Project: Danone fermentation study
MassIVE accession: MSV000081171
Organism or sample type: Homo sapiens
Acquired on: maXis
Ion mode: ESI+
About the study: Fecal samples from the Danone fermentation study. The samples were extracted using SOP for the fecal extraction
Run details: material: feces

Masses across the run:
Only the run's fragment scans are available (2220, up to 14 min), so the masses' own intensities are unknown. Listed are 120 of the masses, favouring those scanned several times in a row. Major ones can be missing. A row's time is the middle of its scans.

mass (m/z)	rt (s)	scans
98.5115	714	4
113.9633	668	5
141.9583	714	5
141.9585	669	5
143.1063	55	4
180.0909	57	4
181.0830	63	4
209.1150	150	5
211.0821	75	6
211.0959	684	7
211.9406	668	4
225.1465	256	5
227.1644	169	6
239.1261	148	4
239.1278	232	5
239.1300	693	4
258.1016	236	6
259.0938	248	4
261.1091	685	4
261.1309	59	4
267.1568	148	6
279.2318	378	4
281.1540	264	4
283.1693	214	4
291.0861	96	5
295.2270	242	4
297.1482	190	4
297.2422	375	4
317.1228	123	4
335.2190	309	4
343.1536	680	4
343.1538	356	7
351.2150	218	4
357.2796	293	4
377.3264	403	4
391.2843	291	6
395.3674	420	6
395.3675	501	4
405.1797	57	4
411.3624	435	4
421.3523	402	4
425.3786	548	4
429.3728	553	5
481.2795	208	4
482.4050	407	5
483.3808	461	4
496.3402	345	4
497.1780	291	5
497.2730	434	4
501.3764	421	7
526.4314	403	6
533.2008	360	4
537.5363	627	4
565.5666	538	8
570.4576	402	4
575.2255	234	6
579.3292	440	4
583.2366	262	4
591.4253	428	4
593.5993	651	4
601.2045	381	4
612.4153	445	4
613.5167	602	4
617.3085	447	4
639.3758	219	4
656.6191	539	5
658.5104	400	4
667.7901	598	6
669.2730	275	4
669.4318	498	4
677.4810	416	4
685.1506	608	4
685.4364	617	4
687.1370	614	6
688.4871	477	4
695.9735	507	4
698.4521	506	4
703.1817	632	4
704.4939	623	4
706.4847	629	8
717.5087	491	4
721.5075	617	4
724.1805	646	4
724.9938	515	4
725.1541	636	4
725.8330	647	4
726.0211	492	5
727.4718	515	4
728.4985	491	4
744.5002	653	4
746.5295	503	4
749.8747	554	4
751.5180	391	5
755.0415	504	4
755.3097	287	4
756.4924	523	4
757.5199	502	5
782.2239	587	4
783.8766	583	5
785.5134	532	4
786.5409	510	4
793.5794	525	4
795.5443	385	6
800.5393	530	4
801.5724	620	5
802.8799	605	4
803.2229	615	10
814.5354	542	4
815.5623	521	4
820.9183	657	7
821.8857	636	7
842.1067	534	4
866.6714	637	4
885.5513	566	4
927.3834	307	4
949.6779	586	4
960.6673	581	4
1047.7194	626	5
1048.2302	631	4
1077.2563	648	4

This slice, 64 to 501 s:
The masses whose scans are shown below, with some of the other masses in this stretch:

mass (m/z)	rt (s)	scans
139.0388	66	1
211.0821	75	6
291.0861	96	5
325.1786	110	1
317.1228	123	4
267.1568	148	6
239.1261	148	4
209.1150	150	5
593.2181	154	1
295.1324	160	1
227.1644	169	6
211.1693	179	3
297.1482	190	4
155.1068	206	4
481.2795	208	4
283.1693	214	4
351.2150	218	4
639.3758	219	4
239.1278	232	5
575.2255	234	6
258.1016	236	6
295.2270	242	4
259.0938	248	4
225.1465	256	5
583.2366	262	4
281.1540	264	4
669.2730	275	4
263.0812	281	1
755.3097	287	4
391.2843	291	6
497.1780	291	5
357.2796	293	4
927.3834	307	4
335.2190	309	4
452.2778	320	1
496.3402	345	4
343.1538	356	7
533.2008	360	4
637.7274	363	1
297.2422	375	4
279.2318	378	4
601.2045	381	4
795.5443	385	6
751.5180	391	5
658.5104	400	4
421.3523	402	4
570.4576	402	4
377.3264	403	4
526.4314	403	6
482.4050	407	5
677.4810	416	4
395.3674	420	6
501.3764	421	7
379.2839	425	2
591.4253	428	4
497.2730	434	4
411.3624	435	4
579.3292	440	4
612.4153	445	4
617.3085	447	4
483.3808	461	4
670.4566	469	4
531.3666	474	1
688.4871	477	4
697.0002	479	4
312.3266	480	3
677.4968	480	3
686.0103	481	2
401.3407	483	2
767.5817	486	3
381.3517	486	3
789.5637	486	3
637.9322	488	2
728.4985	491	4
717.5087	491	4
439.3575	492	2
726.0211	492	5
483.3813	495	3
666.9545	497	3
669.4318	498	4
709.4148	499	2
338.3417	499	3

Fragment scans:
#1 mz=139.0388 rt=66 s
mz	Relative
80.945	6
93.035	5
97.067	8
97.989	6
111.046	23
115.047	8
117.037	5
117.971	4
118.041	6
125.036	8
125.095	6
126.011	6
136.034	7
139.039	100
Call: Best ion formula, uncertain: C7H7O3+. This spectrum alone may not be enough to confirm it.

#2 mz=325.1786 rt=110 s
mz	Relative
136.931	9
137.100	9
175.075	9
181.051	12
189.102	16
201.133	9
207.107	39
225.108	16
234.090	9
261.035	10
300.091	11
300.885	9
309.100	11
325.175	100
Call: No formula scored well. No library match.

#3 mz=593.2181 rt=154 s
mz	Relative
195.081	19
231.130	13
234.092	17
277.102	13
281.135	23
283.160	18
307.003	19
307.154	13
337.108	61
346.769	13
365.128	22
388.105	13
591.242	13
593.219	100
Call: No formula scored well. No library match.

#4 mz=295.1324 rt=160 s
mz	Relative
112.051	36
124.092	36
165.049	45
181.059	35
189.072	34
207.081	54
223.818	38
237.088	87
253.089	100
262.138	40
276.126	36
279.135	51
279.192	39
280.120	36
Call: Ion formula C19H19O3+; adduct and structure open. A better scan would help confirm this. Some main peaks are unassigned, so the spectrum may be mixed.

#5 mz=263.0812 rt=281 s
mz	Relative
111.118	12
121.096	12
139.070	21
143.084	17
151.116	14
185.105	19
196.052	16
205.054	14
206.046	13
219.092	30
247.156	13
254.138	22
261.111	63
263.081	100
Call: Losses from the precursor: CO2 to 219.092. Fragments with one fitting formula: 143.084 C11H11+, 121.096 C4H13N2O2+. No formula scored well. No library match.

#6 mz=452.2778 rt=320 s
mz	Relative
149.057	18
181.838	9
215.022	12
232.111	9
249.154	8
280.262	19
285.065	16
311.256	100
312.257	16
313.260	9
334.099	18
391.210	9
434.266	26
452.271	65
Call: lysophosphatidylethanolamine; LPE 16:1; C21H42NO7P; [M+H]+.
Peaks: 434.266 C21H41NO6P+ (H2O lost); 311.256 C19H35O3+; 280.262 C18H34NO+

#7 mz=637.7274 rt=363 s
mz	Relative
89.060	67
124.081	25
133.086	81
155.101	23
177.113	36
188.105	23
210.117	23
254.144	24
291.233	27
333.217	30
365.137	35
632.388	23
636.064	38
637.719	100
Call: Fragments with one fitting formula: 133.086 C6H13O3+, 89.060 C4H9O2+. Possible markers: 133.086 (polyethylene glycol unit), 89.060 (polyethylene glycol unit). No formula scored well. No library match.

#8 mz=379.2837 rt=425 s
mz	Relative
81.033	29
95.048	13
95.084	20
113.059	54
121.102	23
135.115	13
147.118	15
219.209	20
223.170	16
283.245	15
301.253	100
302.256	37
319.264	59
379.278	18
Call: Ion formula C23H39O4+; adduct and structure open. This ion alone may not settle the call. Confidence 0.97.
Peaks: 319.264 C21H35O2+ (C2H4O2 lost); 301.253 C21H33O+ (C2H6O3 lost); 223.170 C14H23O2+; 219.209 C16H27+; 121.102 C9H13+; 113.059 C6H9O2+; 81.033 C5H5O+

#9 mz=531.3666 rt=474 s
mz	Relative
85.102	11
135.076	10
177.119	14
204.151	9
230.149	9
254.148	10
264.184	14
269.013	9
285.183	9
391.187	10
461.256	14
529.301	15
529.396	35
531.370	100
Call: Fragments with one fitting formula: 85.102 C6H13+. No formula scored well. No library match.

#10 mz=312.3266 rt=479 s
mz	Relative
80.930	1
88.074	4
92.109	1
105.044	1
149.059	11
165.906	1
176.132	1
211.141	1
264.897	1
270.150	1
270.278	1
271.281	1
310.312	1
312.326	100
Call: Ion formula C20H42NO+; adduct and structure open. A better scan would help confirm this.

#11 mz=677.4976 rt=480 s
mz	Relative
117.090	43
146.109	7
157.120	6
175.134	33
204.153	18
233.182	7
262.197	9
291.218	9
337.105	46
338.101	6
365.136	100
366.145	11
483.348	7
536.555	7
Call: Best ion formula, uncertain: C40H69O8+. A better scan would help confirm this.

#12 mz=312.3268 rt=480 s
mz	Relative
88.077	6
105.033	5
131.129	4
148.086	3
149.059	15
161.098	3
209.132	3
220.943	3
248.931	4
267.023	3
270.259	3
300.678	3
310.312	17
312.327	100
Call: Ion formula C20H42NO+; adduct and structure open. A better scan would help confirm this.

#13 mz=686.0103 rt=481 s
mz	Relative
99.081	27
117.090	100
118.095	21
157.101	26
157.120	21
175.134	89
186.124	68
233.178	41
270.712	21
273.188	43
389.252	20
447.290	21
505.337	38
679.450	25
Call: Fragments with one fitting formula: 157.101 C12H13+, 99.081 C6H11O+. No formula scored well. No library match.

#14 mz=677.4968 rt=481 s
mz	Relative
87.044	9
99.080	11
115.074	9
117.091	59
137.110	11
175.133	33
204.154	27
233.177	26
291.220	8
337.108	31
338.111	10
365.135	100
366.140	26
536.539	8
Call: Best ion formula, uncertain: C40H69O8+. A better scan would help confirm this.

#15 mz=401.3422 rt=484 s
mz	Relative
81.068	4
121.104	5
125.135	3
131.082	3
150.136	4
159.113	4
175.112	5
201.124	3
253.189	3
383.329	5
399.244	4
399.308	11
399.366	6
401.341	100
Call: Best ion formula, uncertain: C27H45O2+.

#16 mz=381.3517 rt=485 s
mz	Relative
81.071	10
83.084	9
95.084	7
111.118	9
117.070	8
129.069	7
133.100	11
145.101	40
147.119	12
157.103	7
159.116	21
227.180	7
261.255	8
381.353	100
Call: Best ion formula, uncertain: C28H45+. Confidence 0.83.
Peaks: 381.353 C28H45+ (precursor); 227.180 C17H23+; 159.116 C12H15+; 145.101 C11H13+; 129.069 C10H9+; 117.070 C9H9+; 83.084 C6H11+; 81.071 C6H9+

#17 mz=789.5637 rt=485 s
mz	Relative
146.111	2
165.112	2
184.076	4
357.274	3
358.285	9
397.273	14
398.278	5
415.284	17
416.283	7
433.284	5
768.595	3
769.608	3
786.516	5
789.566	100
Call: Best ion formula, uncertain: C48H78NaO7+. Confidence 0.58.
Candidates for C48H78O7 [M+Na]+, with the chance of each: CC(CCC(=O)OC1CCC2(C)C(CCC3C2CC(O)C2(C)C(C(C)CCC(=O)O)CCC32)C1)C1CCC2C3CCC4CC(O)CCC4(C)C3CC(O)C12C (0.07); CC(CCC(=O)OC1CCC2(C)C(C1)CC(O)C1C2CCC2(C)C(C(C)CCC(=O)O)CCC12)C1CCC2C3C(O)CC4CC(O)CCC4(C)C3CCC12C (0.05); CC(CCC(=O)O)C1CCC2C3C(O)CC4CC(OC(=O)CCC(C)C5CCC6C7CCC8CC(O)CCC8(C)C7CC(O)C56C)CCC4(C)C3CCC12C (0.04); other (0.84)
Peaks: 789.566 C48H78NaO7+ (precursor); 397.273 C26H37O3+; 357.274 C22H38NaO2+; 165.112 C7H17O4+

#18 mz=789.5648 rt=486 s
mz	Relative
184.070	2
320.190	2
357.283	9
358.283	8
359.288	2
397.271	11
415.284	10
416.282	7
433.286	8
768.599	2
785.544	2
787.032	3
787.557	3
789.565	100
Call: Best ion formula, uncertain: C48H78NaO7+.

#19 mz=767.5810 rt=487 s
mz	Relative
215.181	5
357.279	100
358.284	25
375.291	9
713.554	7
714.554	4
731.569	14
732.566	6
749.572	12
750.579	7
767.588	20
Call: Ion formula C48H79O7+; adduct and structure open. Confidence 0.99.
Peaks: 767.588 C48H79O7+ (precursor); 749.572 C48H77O6+ (H2O lost); 375.291 C24H39O3+; 357.279 C24H37O2+

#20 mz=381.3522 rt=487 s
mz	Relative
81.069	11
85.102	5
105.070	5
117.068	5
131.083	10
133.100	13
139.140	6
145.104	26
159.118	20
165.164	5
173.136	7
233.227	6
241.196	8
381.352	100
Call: Ion formula C28H45+; adduct and structure open. A better scan would help confirm this.

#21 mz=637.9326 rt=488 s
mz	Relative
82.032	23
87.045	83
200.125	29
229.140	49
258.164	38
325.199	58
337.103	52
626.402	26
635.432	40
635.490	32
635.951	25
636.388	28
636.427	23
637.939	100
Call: Fragments with one fitting formula: 87.045 C4H7O2+. No formula scored well. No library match.

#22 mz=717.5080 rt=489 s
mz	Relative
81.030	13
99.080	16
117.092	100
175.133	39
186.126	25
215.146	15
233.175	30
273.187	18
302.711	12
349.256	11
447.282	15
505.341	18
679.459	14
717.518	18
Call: Fragments with one fitting formula: 117.092 C6H13O2+, 99.080 C6H11O+. No formula scored well. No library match.

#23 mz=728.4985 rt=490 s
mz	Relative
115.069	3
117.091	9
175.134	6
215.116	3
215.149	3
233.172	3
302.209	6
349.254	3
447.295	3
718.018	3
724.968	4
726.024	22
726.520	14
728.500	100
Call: Fragments with one fitting formula: 117.091 C6H13O2+. No formula scored well. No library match.

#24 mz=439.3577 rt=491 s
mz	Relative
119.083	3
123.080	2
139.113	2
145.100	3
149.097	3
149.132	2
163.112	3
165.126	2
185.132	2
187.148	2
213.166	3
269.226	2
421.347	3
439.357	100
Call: Best ion formula, uncertain: C30H47O2+.

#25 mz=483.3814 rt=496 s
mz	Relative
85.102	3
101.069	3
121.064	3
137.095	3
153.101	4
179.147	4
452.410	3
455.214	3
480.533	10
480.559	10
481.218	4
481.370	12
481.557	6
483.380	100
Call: Best ion formula, uncertain: C32H51O3+. A better scan would help confirm this.

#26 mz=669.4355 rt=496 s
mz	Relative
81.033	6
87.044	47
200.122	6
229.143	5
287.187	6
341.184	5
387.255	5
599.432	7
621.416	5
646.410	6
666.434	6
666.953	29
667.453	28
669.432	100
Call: Best ion formula, uncertain: C40H61O8+.

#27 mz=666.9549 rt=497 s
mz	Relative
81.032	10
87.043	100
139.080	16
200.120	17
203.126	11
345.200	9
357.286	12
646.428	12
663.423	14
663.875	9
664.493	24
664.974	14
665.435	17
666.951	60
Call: Fragments with one fitting formula: 87.043 C4H7O2+. No formula scored well. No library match.

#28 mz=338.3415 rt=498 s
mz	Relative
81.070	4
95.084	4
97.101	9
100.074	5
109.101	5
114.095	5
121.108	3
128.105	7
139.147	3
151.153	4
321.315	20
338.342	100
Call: Ion formula C22H44NO+; adduct and structure open. Confidence 1.00.
Peaks: 338.342 C22H44NO+ (precursor); 321.315 C22H41O+ (NH3 lost); 109.101 C8H13+; 97.101 C7H13+; 81.070 C6H9+

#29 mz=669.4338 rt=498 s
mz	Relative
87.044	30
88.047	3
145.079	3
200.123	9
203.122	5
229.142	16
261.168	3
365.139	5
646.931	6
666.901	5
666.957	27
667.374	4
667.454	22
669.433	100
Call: Fragments with one fitting formula: 87.044 C4H7O2+. No formula scored well. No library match.

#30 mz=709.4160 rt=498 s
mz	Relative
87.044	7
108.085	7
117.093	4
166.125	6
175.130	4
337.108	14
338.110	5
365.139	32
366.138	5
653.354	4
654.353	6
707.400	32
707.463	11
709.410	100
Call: Losses from the precursor: C4H8 to 653.354. Fragments with one fitting formula: 87.044 C4H7O2+. No formula scored well. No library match.

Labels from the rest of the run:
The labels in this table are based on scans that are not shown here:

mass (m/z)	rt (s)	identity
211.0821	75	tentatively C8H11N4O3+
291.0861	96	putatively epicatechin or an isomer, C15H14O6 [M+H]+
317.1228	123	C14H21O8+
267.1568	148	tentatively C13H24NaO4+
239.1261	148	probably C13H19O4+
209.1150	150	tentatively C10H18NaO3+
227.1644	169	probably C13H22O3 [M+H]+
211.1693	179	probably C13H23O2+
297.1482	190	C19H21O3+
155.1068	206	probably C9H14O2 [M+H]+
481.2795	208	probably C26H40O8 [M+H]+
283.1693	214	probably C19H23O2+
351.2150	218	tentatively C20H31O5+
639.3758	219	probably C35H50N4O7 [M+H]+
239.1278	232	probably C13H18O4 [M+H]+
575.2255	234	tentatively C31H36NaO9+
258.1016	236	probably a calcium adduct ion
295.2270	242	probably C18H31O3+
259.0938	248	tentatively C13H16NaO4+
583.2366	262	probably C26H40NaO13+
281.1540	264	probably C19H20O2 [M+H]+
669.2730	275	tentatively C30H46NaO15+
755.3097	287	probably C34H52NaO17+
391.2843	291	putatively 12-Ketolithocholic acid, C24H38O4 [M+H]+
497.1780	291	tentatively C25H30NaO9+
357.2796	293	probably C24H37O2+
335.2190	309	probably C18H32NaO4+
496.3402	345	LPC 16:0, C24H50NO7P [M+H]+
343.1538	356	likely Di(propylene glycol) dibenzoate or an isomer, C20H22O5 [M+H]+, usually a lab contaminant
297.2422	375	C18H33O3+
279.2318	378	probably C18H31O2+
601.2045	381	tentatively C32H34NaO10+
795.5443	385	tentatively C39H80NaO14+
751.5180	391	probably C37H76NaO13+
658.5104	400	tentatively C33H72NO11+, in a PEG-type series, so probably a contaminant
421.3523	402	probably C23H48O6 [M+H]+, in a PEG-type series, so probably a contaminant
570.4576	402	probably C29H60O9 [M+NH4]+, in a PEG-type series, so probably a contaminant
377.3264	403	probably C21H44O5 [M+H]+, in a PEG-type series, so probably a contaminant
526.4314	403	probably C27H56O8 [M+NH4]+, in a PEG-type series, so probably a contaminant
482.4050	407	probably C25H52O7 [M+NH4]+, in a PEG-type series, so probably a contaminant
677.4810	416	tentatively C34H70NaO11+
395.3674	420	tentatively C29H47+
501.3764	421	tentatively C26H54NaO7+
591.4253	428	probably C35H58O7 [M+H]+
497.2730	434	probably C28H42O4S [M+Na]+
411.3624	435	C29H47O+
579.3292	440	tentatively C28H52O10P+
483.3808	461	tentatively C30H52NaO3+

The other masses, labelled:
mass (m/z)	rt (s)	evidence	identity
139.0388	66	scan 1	tentatively C7H7O3+
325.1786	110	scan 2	unassigned
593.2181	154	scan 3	unassigned
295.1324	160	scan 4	probably C19H19O3+ (the spectrum may be mixed)
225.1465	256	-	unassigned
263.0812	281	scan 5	unassigned
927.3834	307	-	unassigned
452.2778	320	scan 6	LPE 16:1, C21H42NO7P [M+H]+
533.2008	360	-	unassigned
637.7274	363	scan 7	unassigned
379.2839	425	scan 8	probably C23H39O4+
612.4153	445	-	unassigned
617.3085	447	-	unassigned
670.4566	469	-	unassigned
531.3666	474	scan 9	unassigned
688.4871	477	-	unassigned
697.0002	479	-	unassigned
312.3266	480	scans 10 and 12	probably C20H42NO+
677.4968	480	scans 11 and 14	tentatively C40H69O8+
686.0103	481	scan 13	unassigned
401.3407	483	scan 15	tentatively C27H45O2+
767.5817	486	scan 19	C48H79O7+
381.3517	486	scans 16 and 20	tentatively C28H45+
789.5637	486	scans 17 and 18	tentatively C48H78NaO7+
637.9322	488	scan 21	unassigned
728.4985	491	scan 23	unassigned
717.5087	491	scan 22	unassigned
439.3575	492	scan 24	tentatively C30H47O2+
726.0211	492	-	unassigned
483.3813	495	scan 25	tentatively C32H51O3+
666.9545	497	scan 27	unassigned
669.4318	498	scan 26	tentatively C40H61O8+
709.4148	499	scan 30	unassigned
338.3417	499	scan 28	C22H44NO+